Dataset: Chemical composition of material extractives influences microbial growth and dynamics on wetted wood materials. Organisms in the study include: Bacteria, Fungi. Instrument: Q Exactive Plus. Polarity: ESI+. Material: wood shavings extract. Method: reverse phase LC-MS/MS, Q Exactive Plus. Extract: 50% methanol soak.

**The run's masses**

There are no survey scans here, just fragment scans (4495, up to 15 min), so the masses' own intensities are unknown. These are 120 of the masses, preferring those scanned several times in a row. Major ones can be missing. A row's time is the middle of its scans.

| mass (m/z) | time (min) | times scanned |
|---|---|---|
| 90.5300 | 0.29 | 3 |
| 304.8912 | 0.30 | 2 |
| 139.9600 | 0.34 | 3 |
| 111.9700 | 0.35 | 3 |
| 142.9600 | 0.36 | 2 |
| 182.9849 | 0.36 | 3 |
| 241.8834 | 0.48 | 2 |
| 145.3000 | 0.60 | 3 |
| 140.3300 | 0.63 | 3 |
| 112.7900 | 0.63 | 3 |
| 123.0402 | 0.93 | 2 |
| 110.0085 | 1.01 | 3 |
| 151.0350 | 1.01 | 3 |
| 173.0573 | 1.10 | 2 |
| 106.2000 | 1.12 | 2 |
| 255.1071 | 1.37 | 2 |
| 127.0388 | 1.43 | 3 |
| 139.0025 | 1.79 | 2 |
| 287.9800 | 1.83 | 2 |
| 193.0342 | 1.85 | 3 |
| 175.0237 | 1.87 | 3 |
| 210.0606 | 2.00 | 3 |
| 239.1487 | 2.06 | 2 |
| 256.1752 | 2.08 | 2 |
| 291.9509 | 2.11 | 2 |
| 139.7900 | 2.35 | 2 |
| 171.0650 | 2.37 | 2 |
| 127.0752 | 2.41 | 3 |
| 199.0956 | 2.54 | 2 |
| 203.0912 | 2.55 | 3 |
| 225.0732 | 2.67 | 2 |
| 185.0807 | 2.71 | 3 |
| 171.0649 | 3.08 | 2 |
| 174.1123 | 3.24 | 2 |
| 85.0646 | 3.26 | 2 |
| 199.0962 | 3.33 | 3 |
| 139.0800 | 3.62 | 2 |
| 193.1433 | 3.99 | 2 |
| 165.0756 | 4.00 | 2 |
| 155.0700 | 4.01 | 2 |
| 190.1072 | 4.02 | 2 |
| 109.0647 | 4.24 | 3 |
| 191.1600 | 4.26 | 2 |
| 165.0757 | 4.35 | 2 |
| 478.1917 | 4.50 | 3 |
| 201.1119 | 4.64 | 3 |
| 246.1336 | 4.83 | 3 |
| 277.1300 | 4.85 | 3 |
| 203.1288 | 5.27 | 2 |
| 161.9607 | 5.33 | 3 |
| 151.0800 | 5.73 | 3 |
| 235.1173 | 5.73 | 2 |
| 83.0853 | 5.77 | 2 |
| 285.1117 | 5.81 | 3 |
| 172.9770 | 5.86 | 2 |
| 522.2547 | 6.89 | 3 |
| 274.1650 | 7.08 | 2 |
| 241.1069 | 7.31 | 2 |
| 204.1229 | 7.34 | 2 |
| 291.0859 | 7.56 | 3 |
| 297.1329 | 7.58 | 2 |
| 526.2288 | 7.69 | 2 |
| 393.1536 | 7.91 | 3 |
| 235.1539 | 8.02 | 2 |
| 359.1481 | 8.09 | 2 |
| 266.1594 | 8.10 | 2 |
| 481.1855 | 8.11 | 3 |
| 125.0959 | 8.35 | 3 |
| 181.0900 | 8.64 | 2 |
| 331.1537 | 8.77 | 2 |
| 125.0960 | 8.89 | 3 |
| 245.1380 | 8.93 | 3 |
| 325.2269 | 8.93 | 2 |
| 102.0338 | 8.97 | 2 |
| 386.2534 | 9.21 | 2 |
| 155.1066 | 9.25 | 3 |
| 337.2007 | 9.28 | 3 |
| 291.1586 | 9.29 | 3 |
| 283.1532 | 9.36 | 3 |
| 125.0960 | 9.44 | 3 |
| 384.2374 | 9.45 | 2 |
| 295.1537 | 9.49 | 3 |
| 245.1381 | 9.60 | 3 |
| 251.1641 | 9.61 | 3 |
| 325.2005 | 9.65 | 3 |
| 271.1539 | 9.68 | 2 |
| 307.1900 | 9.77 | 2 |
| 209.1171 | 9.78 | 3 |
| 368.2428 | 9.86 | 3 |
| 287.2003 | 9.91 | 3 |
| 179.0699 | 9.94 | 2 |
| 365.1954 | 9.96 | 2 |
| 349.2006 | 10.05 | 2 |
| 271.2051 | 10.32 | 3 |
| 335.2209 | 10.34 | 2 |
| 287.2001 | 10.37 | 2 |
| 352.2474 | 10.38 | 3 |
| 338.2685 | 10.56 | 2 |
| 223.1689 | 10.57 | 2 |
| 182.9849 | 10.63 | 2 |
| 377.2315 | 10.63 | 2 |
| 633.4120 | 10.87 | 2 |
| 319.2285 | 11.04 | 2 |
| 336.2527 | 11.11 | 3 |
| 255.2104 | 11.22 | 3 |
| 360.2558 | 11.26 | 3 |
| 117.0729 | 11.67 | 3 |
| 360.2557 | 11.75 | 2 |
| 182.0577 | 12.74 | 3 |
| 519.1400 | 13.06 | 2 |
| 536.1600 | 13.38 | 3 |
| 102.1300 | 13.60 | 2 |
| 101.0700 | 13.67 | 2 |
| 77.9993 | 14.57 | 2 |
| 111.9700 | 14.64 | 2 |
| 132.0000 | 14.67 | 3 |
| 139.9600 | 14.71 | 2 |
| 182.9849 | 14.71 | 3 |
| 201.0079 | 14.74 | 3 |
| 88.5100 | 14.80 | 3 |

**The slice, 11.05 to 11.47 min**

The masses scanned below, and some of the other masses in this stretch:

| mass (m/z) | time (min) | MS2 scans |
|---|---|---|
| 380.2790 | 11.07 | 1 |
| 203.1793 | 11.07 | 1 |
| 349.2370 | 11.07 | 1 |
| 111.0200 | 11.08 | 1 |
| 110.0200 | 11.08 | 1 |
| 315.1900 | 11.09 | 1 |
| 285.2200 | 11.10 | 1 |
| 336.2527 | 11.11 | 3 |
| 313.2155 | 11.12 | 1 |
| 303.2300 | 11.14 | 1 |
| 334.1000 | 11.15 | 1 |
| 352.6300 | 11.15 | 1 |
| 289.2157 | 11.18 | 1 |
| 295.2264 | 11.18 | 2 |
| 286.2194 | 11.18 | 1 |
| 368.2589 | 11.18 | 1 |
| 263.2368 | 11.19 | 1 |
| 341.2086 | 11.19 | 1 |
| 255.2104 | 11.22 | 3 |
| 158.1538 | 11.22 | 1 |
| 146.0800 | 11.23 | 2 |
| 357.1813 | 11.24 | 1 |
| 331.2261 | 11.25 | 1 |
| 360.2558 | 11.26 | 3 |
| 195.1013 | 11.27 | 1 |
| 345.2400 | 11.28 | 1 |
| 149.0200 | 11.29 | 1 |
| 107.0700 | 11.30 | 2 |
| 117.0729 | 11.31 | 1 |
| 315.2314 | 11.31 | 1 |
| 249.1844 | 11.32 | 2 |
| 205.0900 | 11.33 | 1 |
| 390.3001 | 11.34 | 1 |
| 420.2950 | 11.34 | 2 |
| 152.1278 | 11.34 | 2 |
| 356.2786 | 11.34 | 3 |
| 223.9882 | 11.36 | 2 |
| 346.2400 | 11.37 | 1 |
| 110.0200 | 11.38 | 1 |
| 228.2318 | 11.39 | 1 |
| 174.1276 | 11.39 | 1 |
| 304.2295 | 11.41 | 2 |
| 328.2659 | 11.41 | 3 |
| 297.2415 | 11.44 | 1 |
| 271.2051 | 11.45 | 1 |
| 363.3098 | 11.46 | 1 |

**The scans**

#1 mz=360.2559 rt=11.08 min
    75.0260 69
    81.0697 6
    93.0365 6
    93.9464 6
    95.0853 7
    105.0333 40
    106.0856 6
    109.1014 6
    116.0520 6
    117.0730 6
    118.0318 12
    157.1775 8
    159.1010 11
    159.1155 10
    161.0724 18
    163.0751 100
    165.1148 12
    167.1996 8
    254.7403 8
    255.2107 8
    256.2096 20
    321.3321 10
Tentative formulas, best first: C19H38NO3S+ 0.70. If right, neutral C19H37NO3S, [M+H]+. If C19H38NO3S+: peaks explained: 256.2096 C15H30NS+, 255.2107 C19H27+, 163.0751 C10H11O2+, 159.1010 C8H15O3+, 118.0318 C4H8NOS+, 117.0730 C6H13S+, 116.0520 C5H10NS+, 109.1014 C8H13+, 106.0856 C4H12NO2+, 105.0333 C7H5O+, 95.0853 C7H11+, 93.0365 C3H9OS+, 81.0697 C6H9+, 75.0260 C3H7S+.

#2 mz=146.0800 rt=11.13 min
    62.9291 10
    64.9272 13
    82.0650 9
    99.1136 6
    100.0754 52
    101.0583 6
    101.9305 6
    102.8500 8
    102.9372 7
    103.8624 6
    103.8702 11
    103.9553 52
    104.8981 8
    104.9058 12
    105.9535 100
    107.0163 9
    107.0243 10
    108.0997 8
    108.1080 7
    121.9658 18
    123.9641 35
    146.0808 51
Likely formula C6H11NO3 ([M+H]+, ion C6H12NO3+). Much of the strong signal is not assigned to this ion.

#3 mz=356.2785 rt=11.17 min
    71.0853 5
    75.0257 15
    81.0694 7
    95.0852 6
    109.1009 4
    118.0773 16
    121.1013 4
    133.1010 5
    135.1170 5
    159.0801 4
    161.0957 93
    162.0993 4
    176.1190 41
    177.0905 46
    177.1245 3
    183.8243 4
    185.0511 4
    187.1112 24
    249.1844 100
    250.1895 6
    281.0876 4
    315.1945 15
Ion formula probably C20H38NO4+. Confidence 0.78.
Peaks: 71.0853 = C5H11+; 81.0694 = C6H9+; 95.0852 = C7H11+; 109.1009 = C8H13+; 118.0773 = C9H10+•; 133.1010 = C10H13+; 135.1170 = C10H15+; 159.0801 = C11H11O+; 161.0957 = C11H13O+; 176.1190 = C12H16O+•; 177.0905 = C11H13O2+; 187.1112 = C13H15O+

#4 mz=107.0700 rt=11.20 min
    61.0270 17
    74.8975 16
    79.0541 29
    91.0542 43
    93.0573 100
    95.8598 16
Ion formula probably C4H11O3+. A better scan would help confirm this. Much of the strong signal is not assigned to this ion.

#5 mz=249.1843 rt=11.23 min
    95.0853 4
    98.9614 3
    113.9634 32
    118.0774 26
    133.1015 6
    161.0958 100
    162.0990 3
Ion formula C16H25O2+; adduct and structure open. Possibly formed in the source. Confidence 0.98.
Peaks: 118.0774 = C9H10+•; 133.1015 = C10H13+ loss of C6H12O2; 161.0958 = C11H13O+ loss of C5H12O

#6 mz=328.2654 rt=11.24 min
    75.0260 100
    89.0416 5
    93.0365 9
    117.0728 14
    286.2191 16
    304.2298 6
Tentative formulas, best first: C19H38NOS+ 0.14. Mass differences fit C3H6 to 286.2191.

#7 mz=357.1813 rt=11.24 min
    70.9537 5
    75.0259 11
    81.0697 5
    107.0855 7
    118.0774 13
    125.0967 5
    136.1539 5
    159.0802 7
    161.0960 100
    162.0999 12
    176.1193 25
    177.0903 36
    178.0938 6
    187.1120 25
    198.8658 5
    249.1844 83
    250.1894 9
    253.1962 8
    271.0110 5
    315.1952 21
Tentative formulas, best first: C20H25N2O4+ 0.25. Small ions: 107.0855 C8H11+, 81.0697 C6H9+.

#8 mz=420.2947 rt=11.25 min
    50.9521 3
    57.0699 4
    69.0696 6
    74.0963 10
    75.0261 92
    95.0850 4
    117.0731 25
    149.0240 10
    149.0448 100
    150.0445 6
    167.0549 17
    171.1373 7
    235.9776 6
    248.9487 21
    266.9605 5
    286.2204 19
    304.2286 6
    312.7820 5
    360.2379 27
Tentative formulas, best first: C22H46NO2S2+ 0.30. Small ions: 74.0963 C4H12N+, 69.0696 C5H9+.

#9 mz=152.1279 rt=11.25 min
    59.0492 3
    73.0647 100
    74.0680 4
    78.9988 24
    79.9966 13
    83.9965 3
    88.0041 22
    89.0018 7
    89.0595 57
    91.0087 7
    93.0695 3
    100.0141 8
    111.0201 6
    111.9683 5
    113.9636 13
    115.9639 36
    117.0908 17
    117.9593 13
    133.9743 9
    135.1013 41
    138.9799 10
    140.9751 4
Tentatively 2-(2-Ethoxyethoxy)ethanol, CCOCCOCCO (C6H14O3, [M+NH4]+). Confidence 0.58.
Candidates for C6H14O3 [M+NH4]+, with the chance of each: 2-(2-Ethoxyethoxy)ethanol, CCOCCOCCO (0.58); none of these (0.42)
Peaks: 73.0647 = C4H9O+; 89.0595 = C4H9O2+; 117.0908 = C6H13O2+ loss of H2O + NH3; 135.1013 = C6H15O3+ loss of NH3

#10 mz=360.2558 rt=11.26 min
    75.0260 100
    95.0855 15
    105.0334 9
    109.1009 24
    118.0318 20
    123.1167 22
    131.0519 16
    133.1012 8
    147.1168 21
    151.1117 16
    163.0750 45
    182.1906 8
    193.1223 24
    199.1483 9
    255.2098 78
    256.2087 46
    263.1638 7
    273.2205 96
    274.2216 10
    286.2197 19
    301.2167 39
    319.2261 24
Ion formula probably C19H38NO3S+. Confidence 0.58.
Peaks: 75.0260 = C3H7S+; 95.0855 = C7H11+; 105.0334 = C7H5O+; 109.1009 = C8H13+; 118.0318 = C4H8NOS+; 123.1167 = C9H15+; 131.0519 = C6H11OS+; 133.1012 = C10H13+; 147.1168 = C11H15+; 151.1117 = C10H15O+; 163.0750 = C10H11O2+; 182.1906 = C12H24N+ loss of C7H14O3S; 193.1223 = C12H17O2+; 255.2098 = C19H27+; 256.2087 = C15H30NS+ loss of C4H8O3; 273.2205 = C19H29O+; 286.2197 = C16H32NOS+ loss of C3H6O2

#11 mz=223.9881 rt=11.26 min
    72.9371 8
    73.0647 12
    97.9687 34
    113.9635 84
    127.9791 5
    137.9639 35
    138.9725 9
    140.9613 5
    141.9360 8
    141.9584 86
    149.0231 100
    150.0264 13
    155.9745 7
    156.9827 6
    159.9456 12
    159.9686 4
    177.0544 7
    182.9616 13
Reads as inorganic or metal-containing ion. Confidence 0.80.

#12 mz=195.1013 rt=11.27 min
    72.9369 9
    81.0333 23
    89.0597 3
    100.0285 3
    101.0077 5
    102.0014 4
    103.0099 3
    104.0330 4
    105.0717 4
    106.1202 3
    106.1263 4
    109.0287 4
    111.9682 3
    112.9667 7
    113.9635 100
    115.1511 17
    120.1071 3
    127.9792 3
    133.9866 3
Ion formula probably C11H15O3+. Much of the strong signal is not assigned to this ion.

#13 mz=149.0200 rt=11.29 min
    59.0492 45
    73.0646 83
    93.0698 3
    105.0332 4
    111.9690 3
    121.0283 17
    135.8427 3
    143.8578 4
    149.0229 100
No annotation.

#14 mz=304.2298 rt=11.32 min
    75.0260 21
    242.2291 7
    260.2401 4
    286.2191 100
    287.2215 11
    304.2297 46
Tentative formulas, best first: C16H34NO2S+ 0.83. If right, neutral C16H33NO2S, [M+H]+. If C16H34NO2S+: assigned product ions: 286.2191 C16H32NOS+, 75.0260 C3H7S+. Mass differences fit H2O to 286.2191.

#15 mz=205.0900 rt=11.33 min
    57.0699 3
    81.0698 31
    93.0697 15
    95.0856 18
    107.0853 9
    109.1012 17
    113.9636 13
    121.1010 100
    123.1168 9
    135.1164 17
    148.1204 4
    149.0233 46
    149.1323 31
Small ions: 123.1168 C9H15+, 109.1012 C8H13+, 95.0856 C7H11+, 81.0698 C6H9+.

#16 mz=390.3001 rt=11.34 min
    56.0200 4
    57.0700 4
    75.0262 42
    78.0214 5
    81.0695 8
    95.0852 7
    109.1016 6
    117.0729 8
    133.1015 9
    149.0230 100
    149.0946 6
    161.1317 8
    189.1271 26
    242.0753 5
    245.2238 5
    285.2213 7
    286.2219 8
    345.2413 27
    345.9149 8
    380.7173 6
Ion formula C24H40NO3+; adduct and structure open. Confidence 0.95.
Peaks: 57.0700 = C4H9+; 81.0695 = C6H9+; 95.0852 = C7H11+; 109.1016 = C8H13+; 133.1015 = C10H13+; 149.0230 = C8H5O3+; 161.1317 = C12H17+; 189.1271 = C13H17O+; 285.2213 = C20H29O+ loss of C4H11NO2; 345.2413 = C22H33O3+ loss of C2H7N

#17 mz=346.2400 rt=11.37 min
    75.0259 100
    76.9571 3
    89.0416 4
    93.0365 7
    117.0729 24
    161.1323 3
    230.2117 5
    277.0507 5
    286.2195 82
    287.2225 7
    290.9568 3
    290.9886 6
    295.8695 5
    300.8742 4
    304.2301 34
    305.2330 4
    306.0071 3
Tentative formulas, best first: C18H36NO3S+ 0.55. If right, neutral C18H35NO3S, [M+H]+. If C18H36NO3S+: assigned product ions: 304.2301 C16H34NO2S+, 286.2195 C16H32NOS+, 230.2117 C13H28NO2+, 117.0729 C6H13S+, 93.0365 C3H9OS+, 89.0416 C4H9S+, 75.0259 C3H7S+. Mass differences fit C2H2O to 304.2301, C2H4O2 to 286.2195.

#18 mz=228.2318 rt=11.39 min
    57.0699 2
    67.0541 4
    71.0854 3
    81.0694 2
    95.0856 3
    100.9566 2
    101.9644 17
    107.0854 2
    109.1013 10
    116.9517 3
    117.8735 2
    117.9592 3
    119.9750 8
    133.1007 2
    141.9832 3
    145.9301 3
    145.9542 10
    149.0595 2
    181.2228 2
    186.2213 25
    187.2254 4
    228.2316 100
Likely formula C14H29NO ([M+H]+, ion C14H30NO+).

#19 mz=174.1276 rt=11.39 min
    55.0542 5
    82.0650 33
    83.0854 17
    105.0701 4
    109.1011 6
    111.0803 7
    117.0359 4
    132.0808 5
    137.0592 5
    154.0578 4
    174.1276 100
Likely formula C12H15N ([M+H]+, ion C12H16N+). Confidence 0.91.
Candidates for C12H15N [M+H]+, with the chance of each: 4-(2-methylphenyl)-2,3,4,5-tetrahydropyridine, Cc1ccccc1C1CC=NCC1 (0.05); 6-(3-methylphenyl)-2,3,4,5-tetrahydropyridine, Cc1cccc(C2=NCCCC2)c1 (0.05); C1=CC(Cc2ccccc2)CCN1 (in silico) (0.03); none of these (0.87)
Peaks: 55.0542 = C4H7+ loss of C8H9N; 82.0650 = C5H8N+ loss of C7H8; 83.0854 = C6H11+ loss of C6H5N; 105.0701 = C8H9+ loss of C4H7N; 109.1011 = C8H13+ loss of C4H3N; 132.0808 = C9H10N+ loss of C3H6; 174.1276 = C12H16N+ (precursor)

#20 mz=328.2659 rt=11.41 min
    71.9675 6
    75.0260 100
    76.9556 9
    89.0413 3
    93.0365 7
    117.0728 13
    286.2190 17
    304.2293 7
Tentative formulas, best first: C19H38NOS+ 0.11. Mass differences fit C3H6 to 286.2190.

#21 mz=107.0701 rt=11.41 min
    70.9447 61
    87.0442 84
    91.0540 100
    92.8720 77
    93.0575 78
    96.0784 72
Likely formula C4H10O3 ([M+H]+, ion C4H11O3+).

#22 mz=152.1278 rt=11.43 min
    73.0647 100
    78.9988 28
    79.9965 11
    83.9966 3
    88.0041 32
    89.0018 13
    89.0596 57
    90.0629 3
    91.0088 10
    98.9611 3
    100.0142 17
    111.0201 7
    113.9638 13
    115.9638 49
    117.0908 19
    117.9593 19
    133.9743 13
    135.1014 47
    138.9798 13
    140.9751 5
Tentatively 2-(2-Ethoxyethoxy)ethanol, CCOCCOCCO (C6H14O3, [M+NH4]+). Confidence 0.58. Class: Organooxygen compounds.
Candidates for C6H14O3 [M+NH4]+, with the chance of each: 2-(2-Ethoxyethoxy)ethanol, CCOCCOCCO (0.58); none of these (0.42)
Peaks: 73.0647 = C4H9O+; 89.0596 = C4H9O2+; 117.0908 = C6H13O2+ loss of H2O + NH3; 135.1014 = C6H15O3+ loss of NH3

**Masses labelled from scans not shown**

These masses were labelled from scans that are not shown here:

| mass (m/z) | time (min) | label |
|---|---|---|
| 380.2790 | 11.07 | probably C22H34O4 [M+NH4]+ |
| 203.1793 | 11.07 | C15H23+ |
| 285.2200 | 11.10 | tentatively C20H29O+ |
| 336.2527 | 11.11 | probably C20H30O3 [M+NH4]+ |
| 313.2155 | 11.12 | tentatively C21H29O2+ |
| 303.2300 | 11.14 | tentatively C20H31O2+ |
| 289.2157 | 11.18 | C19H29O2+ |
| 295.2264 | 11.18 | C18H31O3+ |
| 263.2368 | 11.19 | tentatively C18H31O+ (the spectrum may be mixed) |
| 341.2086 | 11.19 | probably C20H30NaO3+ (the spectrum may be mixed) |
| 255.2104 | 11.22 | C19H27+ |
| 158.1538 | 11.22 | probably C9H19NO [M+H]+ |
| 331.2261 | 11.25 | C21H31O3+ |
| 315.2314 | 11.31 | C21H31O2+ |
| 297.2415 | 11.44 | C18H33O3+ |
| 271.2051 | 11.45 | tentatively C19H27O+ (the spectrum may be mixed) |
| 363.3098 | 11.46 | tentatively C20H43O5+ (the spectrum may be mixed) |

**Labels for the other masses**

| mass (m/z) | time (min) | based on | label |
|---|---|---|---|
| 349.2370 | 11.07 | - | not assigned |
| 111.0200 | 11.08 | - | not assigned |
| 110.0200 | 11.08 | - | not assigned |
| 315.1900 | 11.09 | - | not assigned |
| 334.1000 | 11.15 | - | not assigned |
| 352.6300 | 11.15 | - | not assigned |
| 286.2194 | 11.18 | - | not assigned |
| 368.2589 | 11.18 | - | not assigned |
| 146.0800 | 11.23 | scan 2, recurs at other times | probably C6H11NO3 [M+H]+ (the spectrum may be mixed) (perhaps background, or a peak's tail) |
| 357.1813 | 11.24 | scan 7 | not assigned |
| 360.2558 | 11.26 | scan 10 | tentatively C19H38NO3S+ |
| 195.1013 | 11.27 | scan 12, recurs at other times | tentatively C11H15O3+ (the spectrum may be mixed) (perhaps background, or a peak's tail) |
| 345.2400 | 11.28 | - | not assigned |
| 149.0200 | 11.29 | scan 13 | not assigned |
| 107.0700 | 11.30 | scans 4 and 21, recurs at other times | probably C4H10O3 [M+H]+ (perhaps background, or a peak's tail) |
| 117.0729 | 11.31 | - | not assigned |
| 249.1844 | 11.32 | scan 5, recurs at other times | C16H25O2+ (perhaps background, or a peak's tail) |
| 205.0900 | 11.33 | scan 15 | not assigned |
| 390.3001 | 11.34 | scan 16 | C24H40NO3+ |
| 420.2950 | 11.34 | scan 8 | not assigned |
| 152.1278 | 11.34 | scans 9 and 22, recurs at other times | tentatively 2-(2-Ethoxyethoxy)ethanol, C6H14O3 [M+NH4]+, usually a lab contaminant (perhaps background, or a peak's tail) |
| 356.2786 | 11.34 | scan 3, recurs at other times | tentatively C20H38NO4+ (perhaps background, or a peak's tail) |
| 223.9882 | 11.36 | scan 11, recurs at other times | probably an inorganic or metal-containing ion (perhaps background, or a peak's tail) |
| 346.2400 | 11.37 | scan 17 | not assigned |
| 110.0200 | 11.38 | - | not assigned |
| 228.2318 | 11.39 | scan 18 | probably C14H29NO [M+H]+ |
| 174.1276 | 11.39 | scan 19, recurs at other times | probably C12H15N [M+H]+ (perhaps background, or a peak's tail) |
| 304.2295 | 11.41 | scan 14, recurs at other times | not assigned (perhaps background, or a peak's tail) |
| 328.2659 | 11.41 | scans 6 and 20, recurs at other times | not assigned (perhaps background, or a peak's tail) |